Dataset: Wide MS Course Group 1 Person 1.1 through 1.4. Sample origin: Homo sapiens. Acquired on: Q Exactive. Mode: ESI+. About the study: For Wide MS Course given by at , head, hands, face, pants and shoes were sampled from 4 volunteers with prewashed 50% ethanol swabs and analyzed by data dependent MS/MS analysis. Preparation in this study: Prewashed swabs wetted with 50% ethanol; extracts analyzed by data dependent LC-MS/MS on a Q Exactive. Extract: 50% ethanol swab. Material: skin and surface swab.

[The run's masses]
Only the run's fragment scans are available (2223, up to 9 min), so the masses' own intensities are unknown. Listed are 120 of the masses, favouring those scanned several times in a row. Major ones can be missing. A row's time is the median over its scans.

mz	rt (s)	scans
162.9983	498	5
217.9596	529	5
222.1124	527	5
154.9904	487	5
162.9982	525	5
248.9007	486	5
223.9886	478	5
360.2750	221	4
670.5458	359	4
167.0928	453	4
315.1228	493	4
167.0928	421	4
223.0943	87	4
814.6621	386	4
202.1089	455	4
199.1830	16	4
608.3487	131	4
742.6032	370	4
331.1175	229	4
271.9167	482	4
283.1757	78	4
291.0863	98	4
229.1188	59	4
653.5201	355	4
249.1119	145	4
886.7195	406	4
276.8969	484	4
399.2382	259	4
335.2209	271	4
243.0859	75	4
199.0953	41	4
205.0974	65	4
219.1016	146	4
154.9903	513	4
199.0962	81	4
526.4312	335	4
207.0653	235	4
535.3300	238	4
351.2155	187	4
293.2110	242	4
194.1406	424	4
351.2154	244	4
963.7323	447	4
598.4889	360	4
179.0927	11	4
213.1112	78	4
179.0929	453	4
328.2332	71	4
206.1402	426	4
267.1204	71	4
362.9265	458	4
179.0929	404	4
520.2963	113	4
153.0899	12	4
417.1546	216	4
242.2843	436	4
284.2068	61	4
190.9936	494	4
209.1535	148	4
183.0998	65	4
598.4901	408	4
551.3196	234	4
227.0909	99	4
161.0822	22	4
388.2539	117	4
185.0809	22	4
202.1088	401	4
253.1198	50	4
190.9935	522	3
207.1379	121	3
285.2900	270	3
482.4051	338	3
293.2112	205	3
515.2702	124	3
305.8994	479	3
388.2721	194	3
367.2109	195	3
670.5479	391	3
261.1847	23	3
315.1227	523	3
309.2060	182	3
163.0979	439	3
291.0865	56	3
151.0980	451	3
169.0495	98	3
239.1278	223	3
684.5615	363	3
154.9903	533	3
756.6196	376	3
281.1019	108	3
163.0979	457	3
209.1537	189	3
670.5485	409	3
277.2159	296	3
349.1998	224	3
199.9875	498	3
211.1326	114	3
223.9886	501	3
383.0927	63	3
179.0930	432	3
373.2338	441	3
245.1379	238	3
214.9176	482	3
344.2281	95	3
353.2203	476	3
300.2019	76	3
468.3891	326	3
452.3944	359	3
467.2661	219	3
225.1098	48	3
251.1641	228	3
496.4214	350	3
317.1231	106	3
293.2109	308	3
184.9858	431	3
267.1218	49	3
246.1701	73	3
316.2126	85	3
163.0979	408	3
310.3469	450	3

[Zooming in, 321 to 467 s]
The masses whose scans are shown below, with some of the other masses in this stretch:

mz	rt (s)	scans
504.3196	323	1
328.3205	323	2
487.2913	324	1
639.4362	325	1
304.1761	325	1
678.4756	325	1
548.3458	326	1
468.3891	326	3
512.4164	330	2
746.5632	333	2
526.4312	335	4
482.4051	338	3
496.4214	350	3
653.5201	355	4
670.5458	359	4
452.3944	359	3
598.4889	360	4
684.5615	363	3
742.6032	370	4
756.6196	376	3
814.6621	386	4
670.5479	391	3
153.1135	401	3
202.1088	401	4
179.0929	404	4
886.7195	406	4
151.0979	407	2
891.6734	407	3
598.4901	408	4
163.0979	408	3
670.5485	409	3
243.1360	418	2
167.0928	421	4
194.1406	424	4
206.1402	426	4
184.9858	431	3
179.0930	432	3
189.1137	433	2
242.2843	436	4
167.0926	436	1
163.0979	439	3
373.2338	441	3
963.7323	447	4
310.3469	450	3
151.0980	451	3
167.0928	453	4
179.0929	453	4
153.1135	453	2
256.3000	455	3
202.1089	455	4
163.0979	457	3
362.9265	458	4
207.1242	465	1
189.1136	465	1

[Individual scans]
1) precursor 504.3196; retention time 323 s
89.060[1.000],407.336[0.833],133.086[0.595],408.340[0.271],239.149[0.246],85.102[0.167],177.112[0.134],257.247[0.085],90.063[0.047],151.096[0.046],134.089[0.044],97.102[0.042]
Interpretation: [M+NH4]+ of C22H46O9S; probably C12-alkyl-5-ethoxy-sulfate, CCCCCCCCCCCCOCCOCCOCCOCCOCCOS(=O)(=O)O or a near isomer. Class: Organic sulfuric acids and derivatives.
Fragment ions: 85.102 C6H13+ | 89.060 C4H9O2+ | 97.102 C7H13+ | 133.086 C6H13O3+ | 151.096 C6H15O4+ | 177.112 C8H17O4+ | 239.149 C10H23O6+ | 257.247 C16H33O2+ | 407.336 C22H47O6+ loss of H3NO3S

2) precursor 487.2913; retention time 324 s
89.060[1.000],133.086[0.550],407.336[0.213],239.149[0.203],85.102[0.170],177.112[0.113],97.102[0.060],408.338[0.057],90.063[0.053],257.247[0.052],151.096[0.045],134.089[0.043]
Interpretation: Comes out with scan 1, and together they fit one molecule, C22H46O9S, as [M+NH4]+ there and [M+H]+ here. Tentatively C12-alkyl-5-ethoxy-sulfate, CCCCCCCCCCCCOCCOCCOCCOCCOCCOS(=O)(=O)O or a related isomer (C22H46O9S, [M+H]+). Class: Organic sulfuric acids and derivatives.
Fragment ions: 85.102 C6H13+ | 89.060 C4H9O2+ | 97.102 C7H13+ | 133.086 C6H13O3+ | 151.096 C6H15O4+ | 177.112 C8H17O4+ | 239.149 C10H23O6+ | 257.247 C16H33O2+ | 407.336 C22H47O6+ loss of SO3

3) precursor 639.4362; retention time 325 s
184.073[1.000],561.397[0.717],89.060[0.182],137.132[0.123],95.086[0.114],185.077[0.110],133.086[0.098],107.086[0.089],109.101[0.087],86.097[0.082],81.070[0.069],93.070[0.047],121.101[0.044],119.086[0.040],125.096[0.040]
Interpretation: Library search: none. Candidate ion formulas, none certain: C38H59N2O6+, score 0.11. By mass alone: 137.132 C10H17+, 109.101 C8H13+, 107.086 C8H11+, 95.086 C7H11+, 89.060 C4H9O2+, 86.097 C5H12N+, 81.070 C6H9+. Often a marker: 89.060 (polyethylene glycol unit); isomers are possible.

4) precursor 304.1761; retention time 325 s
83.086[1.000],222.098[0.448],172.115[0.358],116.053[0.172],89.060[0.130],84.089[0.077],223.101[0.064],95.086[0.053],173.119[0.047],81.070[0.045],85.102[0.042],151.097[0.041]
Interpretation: Ion formula probably C14H26NO6+. The call may need more than this one scan.
Fragment ions: 81.070 C6H9+ | 83.086 C6H11+ | 85.102 C6H13+ | 89.060 C4H9O2+ | 95.086 C7H11+ | 151.097 C6H15O4+ | 222.098 C8H16NO6+ loss of C6H10

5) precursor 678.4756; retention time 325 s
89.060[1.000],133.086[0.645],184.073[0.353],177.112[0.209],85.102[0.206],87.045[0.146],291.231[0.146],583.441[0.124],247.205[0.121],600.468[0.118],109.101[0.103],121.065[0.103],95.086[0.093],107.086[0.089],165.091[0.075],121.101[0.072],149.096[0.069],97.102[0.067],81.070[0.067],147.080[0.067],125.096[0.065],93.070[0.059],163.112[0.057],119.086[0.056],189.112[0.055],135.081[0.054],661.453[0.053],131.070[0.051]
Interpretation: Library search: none. No formula scored well. By mass alone: 121.101 C9H13+, 119.086 C9H11+, 109.101 C8H13+, 107.086 C8H11+, 97.102 C7H13+, 95.086 C7H11+, 93.070 C7H9+, 89.060 C4H9O2+, 87.045 C4H7O2+, 85.102 C6H13+, 81.070 C6H9+. Often a marker: 89.060 (polyethylene glycol unit); isomers are possible.

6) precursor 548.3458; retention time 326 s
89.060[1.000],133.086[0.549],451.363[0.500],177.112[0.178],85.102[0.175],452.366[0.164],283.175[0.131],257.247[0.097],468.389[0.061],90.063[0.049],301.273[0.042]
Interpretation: Tentatively CCCCCCCCCCCCOCCOCCOCCOCCOCCOCCOS(=O)(=O)O or a related isomer (C24H50O10S, [M+NH4]+). Class: Organic sulfuric acids and derivatives.
Fragment ions: 85.102 C6H13+ | 89.060 C4H9O2+ | 133.086 C6H13O3+ | 177.112 C8H17O4+ | 257.247 C16H33O2+ | 283.175 C12H27O7+ | 301.273 C18H37O3+ | 451.363 C24H51O7+ loss of H3NO3S

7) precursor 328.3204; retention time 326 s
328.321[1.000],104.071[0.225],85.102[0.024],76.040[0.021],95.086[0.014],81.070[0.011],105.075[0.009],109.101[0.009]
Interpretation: Likely formula C20H41NO2 ([M+H]+, ion C20H42NO2+).
Fragment ions: 76.040 C2H6NO2+ | 81.070 C6H9+ | 85.102 C6H13+ | 95.086 C7H11+ | 104.071 C4H10NO2+ | 109.101 C8H13+ | 328.321 precursor

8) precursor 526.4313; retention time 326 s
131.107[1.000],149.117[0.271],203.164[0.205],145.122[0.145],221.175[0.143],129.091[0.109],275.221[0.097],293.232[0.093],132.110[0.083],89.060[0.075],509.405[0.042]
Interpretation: Likely formula C27H56O8 ([M+NH4]+, ion C27H60NO8+).
Fragment ions: 129.091 C7H13O2+ | 131.107 C7H15O2+ | 145.122 C8H17O2+ | 149.117 C7H17O3+ | 203.164 C11H23O3+ | 221.175 C11H25O4+ | 275.221 C15H31O4+ | 293.232 C15H33O5+ | 509.405 C27H57O8+ loss of NH3
Possible structures for C27H56O8 [M+NH4]+ (probability): 0.13 OCCCCOCCCCOCCCCOCCCCOCCCCOCCCCOCCCO (in silico) | 0.87 not listed

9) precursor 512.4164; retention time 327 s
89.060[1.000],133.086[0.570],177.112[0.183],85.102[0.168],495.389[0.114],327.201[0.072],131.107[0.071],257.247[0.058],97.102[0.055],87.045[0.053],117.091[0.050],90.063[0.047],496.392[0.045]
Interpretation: Tentatively Dodecylheptaglycol, CCCCCCCCCCCCOCCOCCOCCOCCOCCOCCOCCO or a related isomer (C26H54O8, [M+NH4]+). Class: Organooxygen compounds.
Fragment ions: 85.102 C6H13+ | 87.045 C4H7O2+ | 89.060 C4H9O2+ | 97.102 C7H13+ | 117.091 C6H13O2+ | 131.107 C7H15O2+ | 133.086 C6H13O3+ | 177.112 C8H17O4+ | 257.247 C16H33O2+ | 327.201 C14H31O8+ | 495.389 C26H55O8+ loss of NH3

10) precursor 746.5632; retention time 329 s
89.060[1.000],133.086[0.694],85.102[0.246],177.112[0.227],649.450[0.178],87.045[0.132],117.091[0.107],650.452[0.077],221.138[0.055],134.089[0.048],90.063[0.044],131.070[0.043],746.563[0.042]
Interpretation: Tentatively CCCCCCCCCCCCCOCCOCCOCCOCCOCCOCCOCCOCCOCCOCCOCCOCCO or a related isomer (C37H76O13, [M+NH4]+).
Fragment ions: 85.102 C6H13+ | 87.045 C4H7O2+ | 89.060 C4H9O2+ | 117.091 C6H13O2+ | 131.070 C6H11O3+ | 133.086 C6H13O3+ | 177.112 C8H17O4+ | 221.138 C10H21O5+ | 746.563 precursor
Possible structures for C37H76O13 [M+NH4]+ (probability): 0.37 CCCCCCCCCCCCCOCCOCCOCCOCCOCCOCCOCCOCCOCCOCCOCCOCCO | 0.04 CC(C)CCCCCCCCCCOCCOCCOCCOCCOCCOCCOCCOCCOCCOCCOCCOCCO | 0.59 not listed

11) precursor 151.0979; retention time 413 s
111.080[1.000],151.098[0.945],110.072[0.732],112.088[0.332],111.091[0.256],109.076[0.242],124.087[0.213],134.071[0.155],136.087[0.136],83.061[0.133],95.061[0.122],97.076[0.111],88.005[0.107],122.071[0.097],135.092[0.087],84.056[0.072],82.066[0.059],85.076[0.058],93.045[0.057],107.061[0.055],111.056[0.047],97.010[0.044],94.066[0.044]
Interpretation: The ion is C7H11N4+.
Fragment ions: 82.066 C5H8N+ loss of C2H3N3 | 83.061 C4H7N2+ loss of C3H4N2 | 84.056 C3H6N3+ loss of C4H5N | 85.076 C4H9N2+ loss of C3H2N2 | 93.045 C5H5N2+ loss of C2H6N2 | 94.066 C6H8N+ loss of CH3N3 | 95.061 C5H7N2+ loss of C2H4N2 | 97.076 C5H9N2+ loss of C2H2N2 | 107.061 C6H7N2+ loss of CH4N2 | 109.076 C6H9N2+ loss of CH2N2 | 110.072 C5H8N3+ loss of C2H3N | 111.091 C6H11N2+ loss of CN2 | 112.088 C5H10N3+ loss of C2HN | 122.071 C6H8N3+ loss of CH3N | 124.087 C6H10N3+ loss of HCN | 134.071 C7H8N3+ loss of NH3 | 151.098 precursor

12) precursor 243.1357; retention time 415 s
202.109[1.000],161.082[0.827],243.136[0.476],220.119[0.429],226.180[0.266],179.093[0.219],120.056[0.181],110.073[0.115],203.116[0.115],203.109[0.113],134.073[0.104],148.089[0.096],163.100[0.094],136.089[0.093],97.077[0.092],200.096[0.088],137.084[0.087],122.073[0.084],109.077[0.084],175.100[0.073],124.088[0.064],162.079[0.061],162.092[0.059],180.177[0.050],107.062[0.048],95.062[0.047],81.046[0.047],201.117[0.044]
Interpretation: The ion is C12H15N6+. Another ion of the same compound would help confirm this.
Fragment ions: 81.046 C4H5N2+ | 120.056 C6H6N3+ | 124.088 C6H10N3+ | 161.082 C8H9N4+ loss of C4H6N2 | 202.109 C10H12N5+ loss of C2H3N | 203.116 C10H13N5+• | 243.136 precursor

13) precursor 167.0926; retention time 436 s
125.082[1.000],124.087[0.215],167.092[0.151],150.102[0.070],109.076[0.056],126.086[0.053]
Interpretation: Likely formula C7H10N4O ([M+H]+, ion C7H11N4O+). Class: Organonitrogen compounds.
Fragment ions: 109.076 C6H9N2+ loss of CH2N2O | 124.087 C6H10N3+ loss of HNCO | 125.082 C5H9N4+ loss of C2H2O | 167.092 precursor
Possible structures for C7H10N4O [M+H]+ (probability): 0.06 CC(=O)Nc1nc(C)nc(C)n1 (in silico) | 0.05 CC(=O)Nc1nnc(C)c(C)n1 (in silico) | 0.04 N-[6-(methylamino)pyrimidin-4-yl]acetamide, CNc1cc(NC(C)=O)ncn1 | 0.85 not listed

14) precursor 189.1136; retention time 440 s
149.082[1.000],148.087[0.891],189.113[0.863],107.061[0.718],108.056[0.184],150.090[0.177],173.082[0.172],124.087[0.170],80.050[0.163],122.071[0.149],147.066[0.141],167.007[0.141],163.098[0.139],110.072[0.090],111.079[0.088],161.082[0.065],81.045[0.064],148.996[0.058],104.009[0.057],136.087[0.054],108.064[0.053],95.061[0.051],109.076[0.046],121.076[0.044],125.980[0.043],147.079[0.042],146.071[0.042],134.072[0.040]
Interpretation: Ion formula probably C10H13N4+.
Fragment ions: 80.050 C5H6N+ | 81.045 C4H5N2+ | 95.061 C5H7N2+ loss of C5H6N2 | 107.061 C6H7N2+ loss of C4H6N2 | 108.056 C5H6N3+ loss of C5H7N | 109.076 C6H9N2+ loss of C4H4N2 | 110.072 C5H8N3+ loss of C5H5N | 121.076 C7H9N2+ loss of C3H4N2 | 122.071 C6H8N3+ loss of C4H5N | 124.087 C6H10N3+ loss of C4H3N | 134.072 C7H8N3+ loss of C3H5N | 136.087 C7H10N3+ loss of C3H3N | 146.071 C8H8N3+ loss of C2H5N | 147.066 C7H7N4+ loss of C3H6 | 148.087 C8H10N3+ loss of C2H3N | 149.082 C7H9N4+ loss of C3H4 | 150.090 C7H10N4+• | 161.082 C8H9N4+ loss of C2H4 | 163.098 C8H11N4+ loss of C2H2 | 173.082 C9H9N4+ loss of CH4 | 189.113 precursor

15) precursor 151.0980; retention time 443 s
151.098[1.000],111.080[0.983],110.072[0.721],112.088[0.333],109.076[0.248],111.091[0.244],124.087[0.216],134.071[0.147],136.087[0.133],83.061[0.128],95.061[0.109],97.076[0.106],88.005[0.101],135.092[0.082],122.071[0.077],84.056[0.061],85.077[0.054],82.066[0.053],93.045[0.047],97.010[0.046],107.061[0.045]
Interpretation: The ion is C7H11N4+.
Fragment ions: 82.066 C5H8N+ loss of C2H3N3 | 83.061 C4H7N2+ loss of C3H4N2 | 84.056 C3H6N3+ loss of C4H5N | 85.077 C4H9N2+ loss of C3H2N2 | 93.045 C5H5N2+ loss of C2H6N2 | 95.061 C5H7N2+ loss of C2H4N2 | 97.076 C5H9N2+ loss of C2H2N2 | 107.061 C6H7N2+ loss of CH4N2 | 109.076 C6H9N2+ loss of CH2N2 | 110.072 C5H8N3+ loss of C2H3N | 111.091 C6H11N2+ loss of CN2 | 112.088 C5H10N3+ loss of C2HN | 122.071 C6H8N3+ loss of CH3N | 124.087 C6H10N3+ loss of HCN | 134.071 C7H8N3+ loss of NH3 | 151.098 precursor

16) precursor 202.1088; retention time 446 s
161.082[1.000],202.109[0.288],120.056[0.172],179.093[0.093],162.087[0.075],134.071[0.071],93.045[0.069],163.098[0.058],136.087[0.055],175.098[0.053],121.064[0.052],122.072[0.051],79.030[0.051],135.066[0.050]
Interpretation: The ion is C10H12N5+.
Fragment ions: 79.030 C4H3N2+ | 93.045 C5H5N2+ | 120.056 C6H6N3+ loss of C4H6N2 | 122.072 C6H8N3+ loss of C4H4N2 | 134.071 C7H8N3+ loss of C3H4N2 | 135.066 C6H7N4+ loss of C4H5N | 136.087 C7H10N3+ loss of C3H2N2 | 161.082 C8H9N4+ loss of C2H3N | 163.098 C8H11N4+ loss of C2HN | 175.098 C9H11N4+ loss of HCN | 202.109 precursor

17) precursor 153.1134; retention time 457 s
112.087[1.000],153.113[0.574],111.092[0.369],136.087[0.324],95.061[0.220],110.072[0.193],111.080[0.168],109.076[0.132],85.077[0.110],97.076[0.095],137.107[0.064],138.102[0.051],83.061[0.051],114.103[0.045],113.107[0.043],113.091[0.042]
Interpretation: The ion is C7H13N4+.
Fragment ions: 83.061 C4H7N2+ loss of C3H6N2 | 85.077 C4H9N2+ loss of C3H4N2 | 95.061 C5H7N2+ loss of C2H6N2 | 97.076 C5H9N2+ loss of C2H4N2 | 109.076 C6H9N2+ loss of CH4N2 | 110.072 C5H8N3+ loss of C2H5N | 111.092 C6H11N2+ loss of CH2N2 | 112.087 C5H10N3+ loss of C2H3N | 113.107 C6H13N2+ loss of CN2 | 114.103 C5H12N3+ loss of C2HN | 136.087 C7H10N3+ loss of NH3 | 153.113 precursor

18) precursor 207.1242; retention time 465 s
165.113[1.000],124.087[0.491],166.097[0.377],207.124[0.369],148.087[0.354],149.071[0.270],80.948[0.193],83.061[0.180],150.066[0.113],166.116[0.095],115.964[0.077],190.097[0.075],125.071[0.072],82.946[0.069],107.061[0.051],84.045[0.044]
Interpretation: The ion is C10H15N4O+.
Fragment ions: 83.061 C4H7N2+ | 84.045 C4H6NO+ | 107.061 C6H7N2+ | 124.087 C6H10N3+ loss of C4H5NO | 125.071 C6H9N2O+ loss of C4H6N2 | 148.087 C8H10N3+ loss of C2H5NO | 149.071 C8H9N2O+ loss of C2H6N2 | 150.066 C7H8N3O+ loss of C3H7N | 165.113 C8H13N4+ loss of C2H2O | 166.097 C8H12N3O+ loss of C2H3N | 190.097 C10H12N3O+ loss of NH3 | 207.124 precursor

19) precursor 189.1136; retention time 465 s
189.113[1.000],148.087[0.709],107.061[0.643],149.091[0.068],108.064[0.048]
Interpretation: The ion is C10H13N4+.
Fragment ions: 107.061 C6H7N2+ loss of C4H6N2 | 148.087 C8H10N3+ loss of C2H3N | 189.113 precursor

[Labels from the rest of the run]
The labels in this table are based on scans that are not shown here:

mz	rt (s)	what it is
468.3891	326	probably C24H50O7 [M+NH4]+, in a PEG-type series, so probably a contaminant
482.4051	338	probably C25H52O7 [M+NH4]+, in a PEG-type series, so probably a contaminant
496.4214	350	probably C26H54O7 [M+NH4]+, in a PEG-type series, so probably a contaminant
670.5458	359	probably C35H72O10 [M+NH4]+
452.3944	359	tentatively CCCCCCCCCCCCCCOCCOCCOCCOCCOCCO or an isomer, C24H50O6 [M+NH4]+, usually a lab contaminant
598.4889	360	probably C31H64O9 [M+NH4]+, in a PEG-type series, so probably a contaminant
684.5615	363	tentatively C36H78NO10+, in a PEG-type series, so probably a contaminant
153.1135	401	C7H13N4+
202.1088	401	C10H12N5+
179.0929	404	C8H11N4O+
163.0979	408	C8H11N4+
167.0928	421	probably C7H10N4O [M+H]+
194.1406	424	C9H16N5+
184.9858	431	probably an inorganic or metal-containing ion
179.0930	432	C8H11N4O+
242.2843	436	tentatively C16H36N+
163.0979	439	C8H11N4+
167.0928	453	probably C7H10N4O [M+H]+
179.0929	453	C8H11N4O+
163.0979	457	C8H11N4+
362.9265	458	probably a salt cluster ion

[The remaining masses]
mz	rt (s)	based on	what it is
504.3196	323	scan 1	likely C12-alkyl-5-ethoxy-sulfate or an isomer, C22H46O9S [M+NH4]+, usually a lab contaminant
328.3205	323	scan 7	probably C20H41NO2 [M+H]+
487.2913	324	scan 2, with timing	probably [M+H]+ of the molecule that gives 504.3196 (likely C12-alkyl-5-ethoxy-sulfate or an isomer), usually a lab contaminant
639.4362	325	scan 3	unknown
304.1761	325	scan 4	tentatively C14H26NO6+
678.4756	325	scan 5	unknown
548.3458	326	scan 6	tentatively CCCCCCCCCCCCOCCOCCOCCOCCOCCOCCOS(=O)(=O)O or an isomer, C24H50O10S [M+NH4]+, usually a lab contaminant
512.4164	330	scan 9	tentatively Dodecylheptaglycol or an isomer, C26H54O8 [M+NH4]+, usually a lab contaminant
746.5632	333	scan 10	tentatively CCCCCCCCCCCCCOCCOCCOCCOCCOCCOCCOCCOCCOCCOCCOCCOCCO or an isomer, C37H76O13 [M+NH4]+, usually a lab contaminant
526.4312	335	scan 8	probably C27H56O8 [M+NH4]+, in a PEG-type series, so probably a contaminant
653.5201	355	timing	probably [M+H]+ of the molecule that gives 670.5458 (C35H72O10)
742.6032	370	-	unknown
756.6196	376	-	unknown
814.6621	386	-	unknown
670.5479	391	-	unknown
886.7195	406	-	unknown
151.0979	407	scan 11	C7H11N4+
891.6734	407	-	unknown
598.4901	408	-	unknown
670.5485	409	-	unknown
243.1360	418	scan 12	probably C12H15N6+
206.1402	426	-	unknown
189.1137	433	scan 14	tentatively C10H13N4+
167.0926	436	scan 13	probably C7H10N4O [M+H]+
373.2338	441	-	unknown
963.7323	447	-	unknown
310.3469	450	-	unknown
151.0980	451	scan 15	C7H11N4+
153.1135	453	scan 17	C7H13N4+
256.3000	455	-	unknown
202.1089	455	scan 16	C10H12N5+
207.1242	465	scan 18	C10H15N4O+
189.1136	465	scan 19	C10H13N4+

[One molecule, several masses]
- At 323 s, 2 masses probably come from one molecule, likely C12-alkyl-5-ethoxy-sulfate or an isomer (C22H46O9S), usually a lab contaminant: 504.3196 [M+NH4]+ and 487.2913 [M+H]+.
- At 359 s, 2 masses probably come from one molecule, C35H72O10: 670.5458 [M+NH4]+ and 653.5201 [M+H]+.